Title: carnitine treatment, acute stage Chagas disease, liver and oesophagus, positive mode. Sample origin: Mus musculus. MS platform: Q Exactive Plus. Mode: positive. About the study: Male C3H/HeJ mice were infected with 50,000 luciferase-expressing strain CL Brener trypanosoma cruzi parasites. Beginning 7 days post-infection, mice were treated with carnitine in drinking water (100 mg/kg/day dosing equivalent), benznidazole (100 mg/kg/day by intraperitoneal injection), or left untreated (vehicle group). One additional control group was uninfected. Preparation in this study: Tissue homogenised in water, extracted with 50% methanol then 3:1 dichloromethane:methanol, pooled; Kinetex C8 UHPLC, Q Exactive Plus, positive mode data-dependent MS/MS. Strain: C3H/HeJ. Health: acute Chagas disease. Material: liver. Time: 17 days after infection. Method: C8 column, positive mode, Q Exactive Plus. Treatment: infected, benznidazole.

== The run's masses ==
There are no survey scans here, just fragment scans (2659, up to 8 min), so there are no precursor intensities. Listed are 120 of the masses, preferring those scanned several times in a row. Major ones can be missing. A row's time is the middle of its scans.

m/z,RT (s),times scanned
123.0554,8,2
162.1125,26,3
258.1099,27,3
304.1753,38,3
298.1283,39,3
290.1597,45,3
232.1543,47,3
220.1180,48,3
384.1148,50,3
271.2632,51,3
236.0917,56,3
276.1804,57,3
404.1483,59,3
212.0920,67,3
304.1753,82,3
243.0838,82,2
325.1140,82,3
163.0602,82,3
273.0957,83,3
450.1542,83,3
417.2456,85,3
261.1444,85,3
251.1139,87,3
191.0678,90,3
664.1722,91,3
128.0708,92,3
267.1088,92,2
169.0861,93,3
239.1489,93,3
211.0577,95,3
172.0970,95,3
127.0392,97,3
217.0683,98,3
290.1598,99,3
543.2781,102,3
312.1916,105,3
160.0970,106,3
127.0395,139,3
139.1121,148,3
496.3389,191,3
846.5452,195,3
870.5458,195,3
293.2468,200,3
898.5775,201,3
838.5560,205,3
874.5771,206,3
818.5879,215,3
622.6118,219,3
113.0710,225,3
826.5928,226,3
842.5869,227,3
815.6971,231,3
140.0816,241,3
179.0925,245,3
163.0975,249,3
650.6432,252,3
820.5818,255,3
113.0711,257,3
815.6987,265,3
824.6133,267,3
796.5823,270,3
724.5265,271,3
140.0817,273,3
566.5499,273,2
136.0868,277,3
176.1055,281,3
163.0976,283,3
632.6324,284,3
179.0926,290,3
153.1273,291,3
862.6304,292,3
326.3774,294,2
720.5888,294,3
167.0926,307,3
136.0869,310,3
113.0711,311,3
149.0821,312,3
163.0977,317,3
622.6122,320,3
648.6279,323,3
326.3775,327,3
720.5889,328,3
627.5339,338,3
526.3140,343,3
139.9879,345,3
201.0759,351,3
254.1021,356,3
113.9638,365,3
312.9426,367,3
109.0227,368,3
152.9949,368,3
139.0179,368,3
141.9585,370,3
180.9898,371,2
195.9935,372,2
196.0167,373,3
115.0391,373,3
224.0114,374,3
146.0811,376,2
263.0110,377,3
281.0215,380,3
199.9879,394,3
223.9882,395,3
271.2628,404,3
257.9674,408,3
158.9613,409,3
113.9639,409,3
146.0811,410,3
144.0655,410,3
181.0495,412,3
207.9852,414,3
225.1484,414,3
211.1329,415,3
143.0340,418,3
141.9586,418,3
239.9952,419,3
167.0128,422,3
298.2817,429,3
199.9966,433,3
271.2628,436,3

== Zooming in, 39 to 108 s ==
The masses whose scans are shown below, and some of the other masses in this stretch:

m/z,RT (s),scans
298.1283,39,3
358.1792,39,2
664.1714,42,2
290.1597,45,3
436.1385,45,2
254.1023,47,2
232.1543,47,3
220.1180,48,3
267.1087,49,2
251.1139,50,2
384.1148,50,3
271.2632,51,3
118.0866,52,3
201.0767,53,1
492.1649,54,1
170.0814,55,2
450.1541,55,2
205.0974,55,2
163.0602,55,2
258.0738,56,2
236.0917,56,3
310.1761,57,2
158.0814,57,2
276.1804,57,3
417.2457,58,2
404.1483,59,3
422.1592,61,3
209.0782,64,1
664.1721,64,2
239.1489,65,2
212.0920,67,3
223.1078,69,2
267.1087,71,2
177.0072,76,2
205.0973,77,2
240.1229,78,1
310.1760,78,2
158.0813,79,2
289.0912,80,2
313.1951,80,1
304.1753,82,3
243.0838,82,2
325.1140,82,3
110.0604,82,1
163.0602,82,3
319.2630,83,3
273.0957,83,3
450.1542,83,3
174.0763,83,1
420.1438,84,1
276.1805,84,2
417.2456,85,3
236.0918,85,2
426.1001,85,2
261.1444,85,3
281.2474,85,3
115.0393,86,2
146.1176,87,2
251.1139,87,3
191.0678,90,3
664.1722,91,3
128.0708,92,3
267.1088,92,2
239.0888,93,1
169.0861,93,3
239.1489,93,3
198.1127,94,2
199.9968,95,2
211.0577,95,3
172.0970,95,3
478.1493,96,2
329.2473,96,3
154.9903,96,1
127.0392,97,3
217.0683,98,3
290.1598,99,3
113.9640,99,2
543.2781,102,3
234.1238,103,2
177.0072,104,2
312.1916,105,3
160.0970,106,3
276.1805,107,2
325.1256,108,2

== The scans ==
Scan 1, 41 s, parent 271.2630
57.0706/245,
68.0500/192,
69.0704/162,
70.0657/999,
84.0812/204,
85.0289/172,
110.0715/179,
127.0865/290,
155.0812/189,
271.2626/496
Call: Small ions: 70.0657 C4H8N+, 69.0704 C5H9+, 68.0500 C4H6N+, 57.0706 C4H9+. Possible markers: 70.0657 (proline immonium).

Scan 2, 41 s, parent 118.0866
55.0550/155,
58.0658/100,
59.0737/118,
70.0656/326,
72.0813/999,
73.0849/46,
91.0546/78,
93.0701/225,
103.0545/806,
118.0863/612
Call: Ion formula C5H12NO2+; adduct and structure open. May be an in-source fragment. Confidence 1.00.
Peak formulas, by exact mass: m/z 118.0863 precursor; m/z 72.0813 C4H10N+ (loss of CH2O2); m/z 70.0656 C4H8N+ (loss of CH4O2); m/z 58.0658 C3H8N+ (loss of C2H4O2); m/z 55.0550 C4H7+ (loss of CH5NO2)

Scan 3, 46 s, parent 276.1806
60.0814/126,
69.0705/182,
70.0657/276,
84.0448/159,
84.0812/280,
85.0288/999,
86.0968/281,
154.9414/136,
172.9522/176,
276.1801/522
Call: Level 3: CAR 6:0;O | C13H25NO5 | [M+H]+.
Peak formulas, by exact mass: m/z 276.1801 precursor; m/z 86.0968 C5H12N+; m/z 85.0288 C4H5O2+; m/z 84.0812 C5H10N+; m/z 84.0448 C4H6NO+; m/z 70.0657 C4H8N+; m/z 69.0705 C5H9+; m/z 60.0814 C3H10N+

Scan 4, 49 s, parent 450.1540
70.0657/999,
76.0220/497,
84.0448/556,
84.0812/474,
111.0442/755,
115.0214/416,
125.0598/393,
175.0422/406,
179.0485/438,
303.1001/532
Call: Small ions: 84.0812 C5H10N+, 84.0448 C4H6NO+, 70.0657 C4H8N+. Possible markers: 84.0812 (lysine or pipecolate immonium), 84.0448 (glutamate or glutamine fragment), 70.0657 (proline immonium). Formula candidates: C17H28N3O9S+, score 0.15.

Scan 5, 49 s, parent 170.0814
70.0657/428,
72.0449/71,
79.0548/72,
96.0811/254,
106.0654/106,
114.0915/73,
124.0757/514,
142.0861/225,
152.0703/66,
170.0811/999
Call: Ion formula C8H12NO3+; adduct and structure open. Confidence 1.00.
Possible structures for C8H11NO3 [M+H]+ (probability): CC1OC(=O)C2CCCN2C1=O 13%; not listed 87%
Peak formulas, by exact mass: m/z 170.0811 precursor; m/z 152.0703 C8H10NO2+ (loss of H2O); m/z 142.0861 C7H12NO2+ (loss of CO); m/z 124.0757 C7H10NO+ (loss of CH2O2); m/z 114.0915 C6H12NO+ (loss of C2O2); m/z 106.0654 C7H8N+ (loss of CH2O2 + H2O); m/z 96.0811 C6H10N+ (loss of C2H2O3); m/z 79.0548 C6H7+ (loss of C2H5NO3); m/z 72.0449 C3H6NO+ (loss of C5H6O2); m/z 70.0657 C4H8N+

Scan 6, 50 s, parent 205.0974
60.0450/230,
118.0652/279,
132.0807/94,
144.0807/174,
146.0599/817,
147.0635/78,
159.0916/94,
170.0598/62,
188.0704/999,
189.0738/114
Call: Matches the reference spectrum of Tryptophan. Formula C11H12N2O2, ion [M+H]+, structure NC(Cc1c[nH]c2ccccc12)C(=O)O. Could also be O=C(O)CNCc1c[nH]c2ccccc12.
Peak formulas, by exact mass: m/z 188.0704 C11H10NO2+ (loss of NH3); m/z 170.0598 C11H8NO+ (loss of H2O + NH3); m/z 159.0916 C10H11N2+ (loss of CH2O2); m/z 146.0599 C9H8NO+ (loss of C2H5NO); m/z 144.0807 C10H10N+ (loss of CH3NO2); m/z 132.0807 C9H10N+ (loss of C2H3NO2); m/z 118.0652 C8H8N+ (loss of C3H5NO2)

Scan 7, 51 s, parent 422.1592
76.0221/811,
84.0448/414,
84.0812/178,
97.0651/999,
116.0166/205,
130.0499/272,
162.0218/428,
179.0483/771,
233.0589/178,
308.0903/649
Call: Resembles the [M+H]+ spectrum of 4-hydroxynonenal glutathione (CCCCCC(O)C(CC=O)SCC(NC(=O)CCC(N)C(=O)O)C(=O)NCC(=O)O, m/z 464.2061); the precursor differs by -C3H6. (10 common, 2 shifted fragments) Likely C16H27N3O8S, observed as [M+H]+. Treat the relationship as a lead only.
Peak formulas, by exact mass: m/z 308.0903 C10H18N3O6S+; m/z 233.0589 C8H13N2O4S+; m/z 179.0483 C5H11N2O3S+; m/z 162.0218 C5H8NO3S+; m/z 130.0499 C5H8NO3+; m/z 116.0166 C4H6NOS+; m/z 97.0651 C6H9O+; m/z 84.0812 C5H10N+; m/z 84.0448 C4H6NO+; m/z 76.0221 C2H6NS+

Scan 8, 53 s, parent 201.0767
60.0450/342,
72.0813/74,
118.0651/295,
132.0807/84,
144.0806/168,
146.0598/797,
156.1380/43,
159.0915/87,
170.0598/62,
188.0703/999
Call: Ion C10H9N4O+; neutral C10H8N4O, RDBE 9; structure open.
Peak formulas, by exact mass: m/z 188.0703 C9H8N4O+•; m/z 146.0598 C9H8NO+ (loss of CHN3); m/z 118.0651 C8H8N+ (loss of C2HN3O)

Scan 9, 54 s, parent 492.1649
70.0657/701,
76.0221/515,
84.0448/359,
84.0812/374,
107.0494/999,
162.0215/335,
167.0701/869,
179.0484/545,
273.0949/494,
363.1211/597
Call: Small ions: 107.0494 C7H7O+, 84.0812 C5H10N+, 84.0448 C4H6NO+, 70.0657 C4H8N+. Possible markers: 84.0812 (lysine or pipecolate immonium), 84.0448 (glutamate or glutamine fragment), 70.0657 (proline immonium). Formula candidates: C19H30N3O10S+, score 0.24.

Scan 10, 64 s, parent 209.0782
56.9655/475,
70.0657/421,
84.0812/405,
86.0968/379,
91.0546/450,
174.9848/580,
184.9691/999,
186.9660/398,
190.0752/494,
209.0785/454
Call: Not annotated.

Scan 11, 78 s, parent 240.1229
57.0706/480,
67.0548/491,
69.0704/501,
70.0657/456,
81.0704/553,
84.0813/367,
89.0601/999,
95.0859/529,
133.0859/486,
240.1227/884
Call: Ion formula probably C12H18NO4+. Confidence 0.79.
Peak formulas, by exact mass: m/z 240.1227 precursor; m/z 133.0859 C6H13O3+; m/z 95.0859 C7H11+; m/z 89.0601 C4H9O2+; m/z 84.0813 C5H10N+; m/z 81.0704 C6H9+; m/z 70.0657 C4H8N+; m/z 69.0704 C5H9+; m/z 67.0548 C5H7+; m/z 57.0706 C4H9+

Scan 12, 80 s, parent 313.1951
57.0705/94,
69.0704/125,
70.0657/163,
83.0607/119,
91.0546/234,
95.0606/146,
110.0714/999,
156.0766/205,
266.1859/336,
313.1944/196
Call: Small ions: 110.0714 C5H8N3+, 95.0606 C5H7N2+, 91.0546 C7H7+, 83.0607 C4H7N2+, 70.0657 C4H8N+, 69.0704 C5H9+, 57.0705 C4H9+. Possible markers: 110.0714 (histidine immonium), 91.0546 (benzyl or tropylium), 70.0657 (proline immonium).

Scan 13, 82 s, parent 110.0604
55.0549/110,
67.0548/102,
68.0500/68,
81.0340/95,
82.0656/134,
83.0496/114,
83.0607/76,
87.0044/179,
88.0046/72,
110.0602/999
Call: C6H8NO+; most likely C6H7NO as [M+H]+. No structure assigned. This scan alone may not settle the call. Confidence 0.84.
Possible structures for C6H7NO [M+H]+ (probability): 2-aminophenol, Nc1ccccc1O 5%; 2-methyl-4-oxopent-2-enenitrile, CC(=O)C=C(C)C#N 4%; 3-oxocyclopentanecarbonitrile, N#CC1CCC(=O)C1 3%; not listed 88%
Peak formulas, by exact mass: m/z 110.0602 precursor; m/z 83.0496 C5H7O+ (loss of HCN); m/z 82.0656 C5H8N+ (loss of CO); m/z 81.0340 C5H5O+ (loss of CH3N); m/z 68.0500 C4H6N+ (loss of C2H2O); m/z 67.0548 C5H7+ (loss of HNCO); m/z 55.0549 C4H7+ (loss of C2HNO)

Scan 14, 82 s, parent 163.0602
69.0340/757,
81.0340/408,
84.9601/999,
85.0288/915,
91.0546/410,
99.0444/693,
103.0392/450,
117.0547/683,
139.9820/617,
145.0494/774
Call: Ion formula C6H11O5+; adduct and structure open. Confidence 1.00.
Peak formulas, by exact mass: m/z 145.0494 C6H9O4+ (loss of H2O); m/z 117.0547 C5H9O3+ (loss of CH2O2); m/z 103.0392 C4H7O3+ (loss of C2H4O2); m/z 99.0444 C5H7O2+ (loss of CH2O2 + H2O); m/z 85.0288 C4H5O2+ (loss of C2H6O3); m/z 81.0340 C5H5O+; m/z 69.0340 C4H5O+ (loss of C2H6O4)

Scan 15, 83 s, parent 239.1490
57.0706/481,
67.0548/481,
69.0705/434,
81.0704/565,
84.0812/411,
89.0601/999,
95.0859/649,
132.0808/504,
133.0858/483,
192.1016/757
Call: Small ions: 132.0808 C9H10N+, 89.0601 C4H9O2+, 84.0812 C5H10N+, 69.0705 C5H9+, 67.0548 C5H7+, 57.0706 C4H9+. Possible markers: 89.0601 (polyethylene glycol unit), 84.0812 (lysine or pipecolate immonium).

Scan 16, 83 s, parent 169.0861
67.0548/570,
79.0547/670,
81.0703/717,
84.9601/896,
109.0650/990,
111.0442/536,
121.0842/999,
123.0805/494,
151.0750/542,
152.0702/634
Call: Mass differences fit H2O to 151.0750, CH2O2 to 123.0805, CH4S to 121.0842, C2H4O2 to 109.0650. Small ions: 81.0703 C6H9+, 79.0547 C6H7+, 67.0548 C5H7+.

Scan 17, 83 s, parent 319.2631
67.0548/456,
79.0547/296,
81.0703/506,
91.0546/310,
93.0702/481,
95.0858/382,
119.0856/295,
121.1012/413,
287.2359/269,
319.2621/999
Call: Small ions: 121.1012 C9H13+, 119.0856 C9H11+, 95.0858 C7H11+, 93.0702 C7H9+, 91.0546 C7H7+, 81.0703 C6H9+, 79.0547 C6H7+, 67.0548 C5H7+. Possible markers: 91.0546 (benzyl or tropylium).

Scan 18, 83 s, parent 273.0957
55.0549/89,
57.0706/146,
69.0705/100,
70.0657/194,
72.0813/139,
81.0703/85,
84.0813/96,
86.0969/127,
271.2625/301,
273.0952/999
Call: Ion formula probably C11H14N4NaO3+. Another ion of the same compound would help confirm this. Confidence 0.68.
Peak formulas, by exact mass: m/z 273.0952 precursor; m/z 86.0969 C5H12N+; m/z 84.0813 C5H10N+; m/z 81.0703 C6H9+; m/z 72.0813 C4H10N+; m/z 70.0657 C4H8N+; m/z 69.0705 C5H9+; m/z 57.0706 C4H9+; m/z 55.0549 C4H7+

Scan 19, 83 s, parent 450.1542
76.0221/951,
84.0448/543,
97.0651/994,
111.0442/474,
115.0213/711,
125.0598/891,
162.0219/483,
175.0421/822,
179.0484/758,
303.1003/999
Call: Small ions: 97.0651 C6H9O+, 84.0448 C4H6NO+. Possible markers: 84.0448 (glutamate or glutamine fragment). Formula candidates: C20H29NNaO7S+, score 0.08.

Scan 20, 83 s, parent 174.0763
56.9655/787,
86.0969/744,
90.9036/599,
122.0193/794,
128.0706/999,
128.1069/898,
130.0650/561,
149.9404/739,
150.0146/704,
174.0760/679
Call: Ion formula probably C7H12NO4+. This scan alone may not settle the call.

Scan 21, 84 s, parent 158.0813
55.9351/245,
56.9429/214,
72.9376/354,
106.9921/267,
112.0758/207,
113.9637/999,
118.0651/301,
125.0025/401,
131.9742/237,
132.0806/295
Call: Ion formula probably C7H12NO3+. Another ion of the same compound would help confirm this. Much of the strong signal is not assigned to this ion.

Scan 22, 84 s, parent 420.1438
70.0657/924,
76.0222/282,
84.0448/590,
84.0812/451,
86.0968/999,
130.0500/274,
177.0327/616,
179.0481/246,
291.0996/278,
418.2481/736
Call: Small ions: 130.0500 C5H8NO3+, 86.0968 C5H12N+, 84.0812 C5H10N+, 84.0448 C4H6NO+, 70.0657 C4H8N+. Possible markers: 86.0968 (leucine or isoleucine immonium), 84.0812 (lysine or pipecolate immonium), 84.0448 (glutamate or glutamine fragment).

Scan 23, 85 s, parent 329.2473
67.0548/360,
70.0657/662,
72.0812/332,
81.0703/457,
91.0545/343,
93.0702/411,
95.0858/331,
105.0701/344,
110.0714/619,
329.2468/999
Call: Small ions: 110.0714 C5H8N3+, 105.0701 C8H9+, 95.0858 C7H11+, 93.0702 C7H9+, 91.0545 C7H7+, 81.0703 C6H9+, 72.0812 C4H10N+, 70.0657 C4H8N+, 67.0548 C5H7+. Possible markers: 110.0714 (histidine immonium), 91.0545 (benzyl or tropylium), 70.0657 (proline immonium).

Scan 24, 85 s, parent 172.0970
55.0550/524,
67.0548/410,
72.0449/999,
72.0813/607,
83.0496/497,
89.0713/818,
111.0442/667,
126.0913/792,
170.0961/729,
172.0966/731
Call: Ion formula probably C8H14NO3+. Confidence 0.68.
Peak formulas, by exact mass: m/z 172.0966 precursor; m/z 126.0913 C7H12NO+ (loss of CH2O2); m/z 111.0442 C6H7O2+ (loss of C2H7NO); m/z 83.0496 C5H7O+ (loss of C3H7NO2); m/z 72.0813 C4H10N+; m/z 72.0449 C3H6NO+; m/z 67.0548 C5H7+; m/z 55.0550 C4H7+

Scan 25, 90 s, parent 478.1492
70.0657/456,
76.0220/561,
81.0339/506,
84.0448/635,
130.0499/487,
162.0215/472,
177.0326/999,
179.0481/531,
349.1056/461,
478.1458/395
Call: Small ions: 130.0499 C5H8NO3+, 84.0448 C4H6NO+, 81.0339 C5H5O+, 70.0657 C4H8N+. Possible markers: 84.0448 (glutamate or glutamine fragment), 70.0657 (proline immonium).

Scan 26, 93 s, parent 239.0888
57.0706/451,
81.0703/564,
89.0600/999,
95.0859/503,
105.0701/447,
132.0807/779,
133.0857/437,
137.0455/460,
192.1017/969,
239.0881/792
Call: Small ions: 132.0807 C9H10N+, 95.0859 C7H11+, 89.0600 C4H9O2+, 81.0703 C6H9+, 57.0706 C4H9+. Possible markers: 89.0600 (polyethylene glycol unit).

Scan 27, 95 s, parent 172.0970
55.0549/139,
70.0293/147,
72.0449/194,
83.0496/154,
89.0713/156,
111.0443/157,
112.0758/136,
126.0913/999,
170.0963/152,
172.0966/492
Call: C8H14NO3+; most likely C8H13NO3 as [M+H]+. No structure assigned. Confidence 0.76.
Peak formulas, by exact mass: m/z 172.0966 precursor; m/z 126.0913 C7H12NO+ (loss of CH2O2); m/z 112.0758 C6H10NO+ (loss of C2H4O2); m/z 111.0443 C6H7O2+ (loss of C2H7NO); m/z 83.0496 C5H7O+ (loss of C3H7NO2); m/z 72.0449 C3H6NO+; m/z 70.0293 C3H4NO+; m/z 55.0549 C4H7+

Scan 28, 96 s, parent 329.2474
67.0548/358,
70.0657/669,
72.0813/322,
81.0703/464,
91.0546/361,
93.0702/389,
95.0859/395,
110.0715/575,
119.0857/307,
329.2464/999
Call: Small ions: 119.0857 C9H11+, 95.0859 C7H11+, 93.0702 C7H9+, 91.0546 C7H7+, 81.0703 C6H9+, 72.0813 C4H10N+, 70.0657 C4H8N+, 67.0548 C5H7+. Possible markers: 91.0546 (benzyl or tropylium), 70.0657 (proline immonium).

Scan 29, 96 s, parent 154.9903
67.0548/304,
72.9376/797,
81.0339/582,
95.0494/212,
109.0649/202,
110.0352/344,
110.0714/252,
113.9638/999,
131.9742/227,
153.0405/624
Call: Likely iron adduct ion: FeC4H7N2O+. Confidence 0.94.

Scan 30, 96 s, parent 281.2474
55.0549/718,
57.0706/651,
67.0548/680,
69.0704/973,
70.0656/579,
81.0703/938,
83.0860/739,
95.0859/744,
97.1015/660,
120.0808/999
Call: Small ions: 97.1015 C7H13+, 95.0859 C7H11+, 83.0860 C6H11+, 81.0703 C6H9+, 70.0656 C4H8N+, 69.0704 C5H9+, 67.0548 C5H7+, 57.0706 C4H9+, 55.0549 C4H7+. Possible markers: 70.0656 (proline immonium).

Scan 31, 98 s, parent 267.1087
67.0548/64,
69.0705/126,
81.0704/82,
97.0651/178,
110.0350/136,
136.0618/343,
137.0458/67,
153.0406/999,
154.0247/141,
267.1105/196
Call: C11H15N4O4+; most likely C11H14N4O4 as [M+H]+. No structure assigned. Confidence 0.72.
Peak formulas, by exact mass: m/z 267.1105 precursor; m/z 154.0247 C5H4N3O3+; m/z 153.0406 C5H5N4O2+; m/z 137.0458 C5H5N4O+; m/z 110.0350 C4H4N3O+; m/z 97.0651 C6H9O+; m/z 81.0704 C6H9+; m/z 69.0705 C5H9+; m/z 67.0548 C5H7+

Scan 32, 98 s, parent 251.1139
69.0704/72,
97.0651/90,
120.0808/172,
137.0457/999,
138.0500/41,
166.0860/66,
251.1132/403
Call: Ion formula probably C11H15N4O3+. This scan alone may not settle the call. Confidence 0.68.
Peak formulas, by exact mass: m/z 251.1132 precursor; m/z 166.0860 C9H12NO2+ (loss of C2H3N3O); m/z 137.0457 C5H5N4O+; m/z 120.0808 C8H10N+; m/z 97.0651 C6H9O+; m/z 69.0704 C5H9+

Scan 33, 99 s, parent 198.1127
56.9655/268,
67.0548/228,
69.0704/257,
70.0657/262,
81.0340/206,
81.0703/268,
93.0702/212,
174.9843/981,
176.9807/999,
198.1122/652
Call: Ion formula C10H16NO3+; adduct and structure open. Confidence 0.92.
Possible structures for C10H12O3 [M+NH4]+ (probability): Coniferyl alcohol, COc1cc(C=CCO)ccc1O 11%; not listed 89%
Peak formulas, by exact mass: m/z 198.1122 precursor; m/z 93.0702 C7H9+; m/z 81.0703 C6H9+; m/z 81.0340 C5H5O+; m/z 70.0657 C4H8N+; m/z 69.0704 C5H9+; m/z 67.0548 C5H7+

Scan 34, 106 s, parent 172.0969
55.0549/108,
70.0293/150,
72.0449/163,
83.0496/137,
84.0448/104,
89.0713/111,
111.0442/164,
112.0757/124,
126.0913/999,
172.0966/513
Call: C8H14NO3+; most likely C8H13NO3 as [M+H]+. No structure assigned. Confidence 0.92.
Peak formulas, by exact mass: m/z 172.0966 precursor; m/z 126.0913 C7H12NO+ (loss of CH2O2); m/z 112.0757 C6H10NO+ (loss of C2H4O2); m/z 111.0442 C6H7O2+ (loss of C2H7NO); m/z 84.0448 C4H6NO+ (loss of C4H8O2); m/z 83.0496 C5H7O+ (loss of C3H7NO2); m/z 72.0449 C3H6NO+; m/z 70.0293 C3H4NO+; m/z 55.0549 C4H7+

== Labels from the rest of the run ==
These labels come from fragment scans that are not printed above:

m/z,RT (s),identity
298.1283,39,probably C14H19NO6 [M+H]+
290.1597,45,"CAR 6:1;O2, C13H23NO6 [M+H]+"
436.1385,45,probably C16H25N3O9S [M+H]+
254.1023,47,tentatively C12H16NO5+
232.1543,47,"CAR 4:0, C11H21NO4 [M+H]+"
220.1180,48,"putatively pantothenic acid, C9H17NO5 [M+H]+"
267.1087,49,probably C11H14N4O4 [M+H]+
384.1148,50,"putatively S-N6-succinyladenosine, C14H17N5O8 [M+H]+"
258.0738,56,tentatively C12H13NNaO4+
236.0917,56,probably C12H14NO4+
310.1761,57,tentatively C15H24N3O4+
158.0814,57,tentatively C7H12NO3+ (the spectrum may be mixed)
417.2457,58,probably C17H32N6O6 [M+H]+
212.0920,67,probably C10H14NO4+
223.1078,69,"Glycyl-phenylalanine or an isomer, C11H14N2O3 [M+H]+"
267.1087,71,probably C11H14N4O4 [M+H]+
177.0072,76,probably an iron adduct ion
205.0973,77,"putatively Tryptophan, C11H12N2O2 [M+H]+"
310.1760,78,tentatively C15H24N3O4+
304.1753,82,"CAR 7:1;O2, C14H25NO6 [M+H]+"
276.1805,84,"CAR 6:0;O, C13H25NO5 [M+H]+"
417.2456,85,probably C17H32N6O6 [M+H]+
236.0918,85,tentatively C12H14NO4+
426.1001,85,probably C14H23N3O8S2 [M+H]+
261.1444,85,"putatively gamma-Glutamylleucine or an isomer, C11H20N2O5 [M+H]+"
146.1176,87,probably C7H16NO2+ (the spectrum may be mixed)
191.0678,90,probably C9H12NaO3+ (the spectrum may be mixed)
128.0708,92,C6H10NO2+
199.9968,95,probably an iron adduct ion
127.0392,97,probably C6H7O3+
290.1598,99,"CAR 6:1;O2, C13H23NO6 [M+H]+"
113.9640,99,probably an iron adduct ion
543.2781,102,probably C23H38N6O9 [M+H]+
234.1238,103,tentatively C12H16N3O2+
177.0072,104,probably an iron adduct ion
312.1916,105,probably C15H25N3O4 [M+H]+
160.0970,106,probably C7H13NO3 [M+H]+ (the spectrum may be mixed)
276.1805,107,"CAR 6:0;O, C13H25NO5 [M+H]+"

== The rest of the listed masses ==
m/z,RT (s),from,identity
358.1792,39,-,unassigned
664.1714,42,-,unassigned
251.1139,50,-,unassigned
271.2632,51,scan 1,unassigned
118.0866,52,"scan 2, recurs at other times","C5H12NO2+ (perhaps background, or a peak's tail)"
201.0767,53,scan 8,C10H9N4O+
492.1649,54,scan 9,unassigned
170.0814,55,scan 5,C8H12NO3+
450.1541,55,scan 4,unassigned
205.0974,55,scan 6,"putatively Tryptophan or an isomer, C11H12N2O2 [M+H]+"
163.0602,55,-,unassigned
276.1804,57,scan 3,"CAR 6:0;O, C13H25NO5 [M+H]+"
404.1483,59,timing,probably [M+H-H2O]+ of the molecule that gives 422.1592 (C16H27N3O8S)
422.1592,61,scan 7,probably C16H27N3O8S [M+H]+
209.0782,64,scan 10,unassigned
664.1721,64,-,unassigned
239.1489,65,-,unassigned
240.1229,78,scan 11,tentatively C12H18NO4+
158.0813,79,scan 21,tentatively C7H12NO3+ (the spectrum may be mixed)
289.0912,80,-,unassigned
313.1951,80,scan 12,unassigned
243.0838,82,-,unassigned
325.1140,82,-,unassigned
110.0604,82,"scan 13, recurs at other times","probably C6H7NO [M+H]+ (perhaps background, or a peak's tail)"
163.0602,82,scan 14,C6H11O5+
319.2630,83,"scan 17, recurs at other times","unassigned (perhaps background, or a peak's tail)"
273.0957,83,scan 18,tentatively C11H14N4NaO3+
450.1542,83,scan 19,unassigned
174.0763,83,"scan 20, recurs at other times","tentatively C7H12NO4+ (perhaps background, or a peak's tail)"
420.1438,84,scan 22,unassigned
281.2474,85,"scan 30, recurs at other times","unassigned (perhaps background, or a peak's tail)"
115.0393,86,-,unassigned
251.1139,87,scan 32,tentatively C11H15N4O3+
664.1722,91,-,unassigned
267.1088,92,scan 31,probably C11H14N4O4 [M+H]+
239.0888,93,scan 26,unassigned
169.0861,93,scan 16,unassigned
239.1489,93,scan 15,unassigned
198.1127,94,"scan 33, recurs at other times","C10H16NO3+ (perhaps background, or a peak's tail)"
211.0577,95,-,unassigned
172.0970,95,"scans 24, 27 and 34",probably C8H13NO3 [M+H]+
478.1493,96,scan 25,unassigned
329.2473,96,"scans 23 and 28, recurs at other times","unassigned (perhaps background, or a peak's tail)"
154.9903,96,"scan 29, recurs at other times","probably an iron adduct ion (perhaps background, or a peak's tail)"
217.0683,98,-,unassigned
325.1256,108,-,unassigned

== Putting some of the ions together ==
- At 61 s, 2 masses probably come from one molecule, C16H27N3O8S: 422.1592 [M+H]+ and 404.1483 [M+H-H2O]+.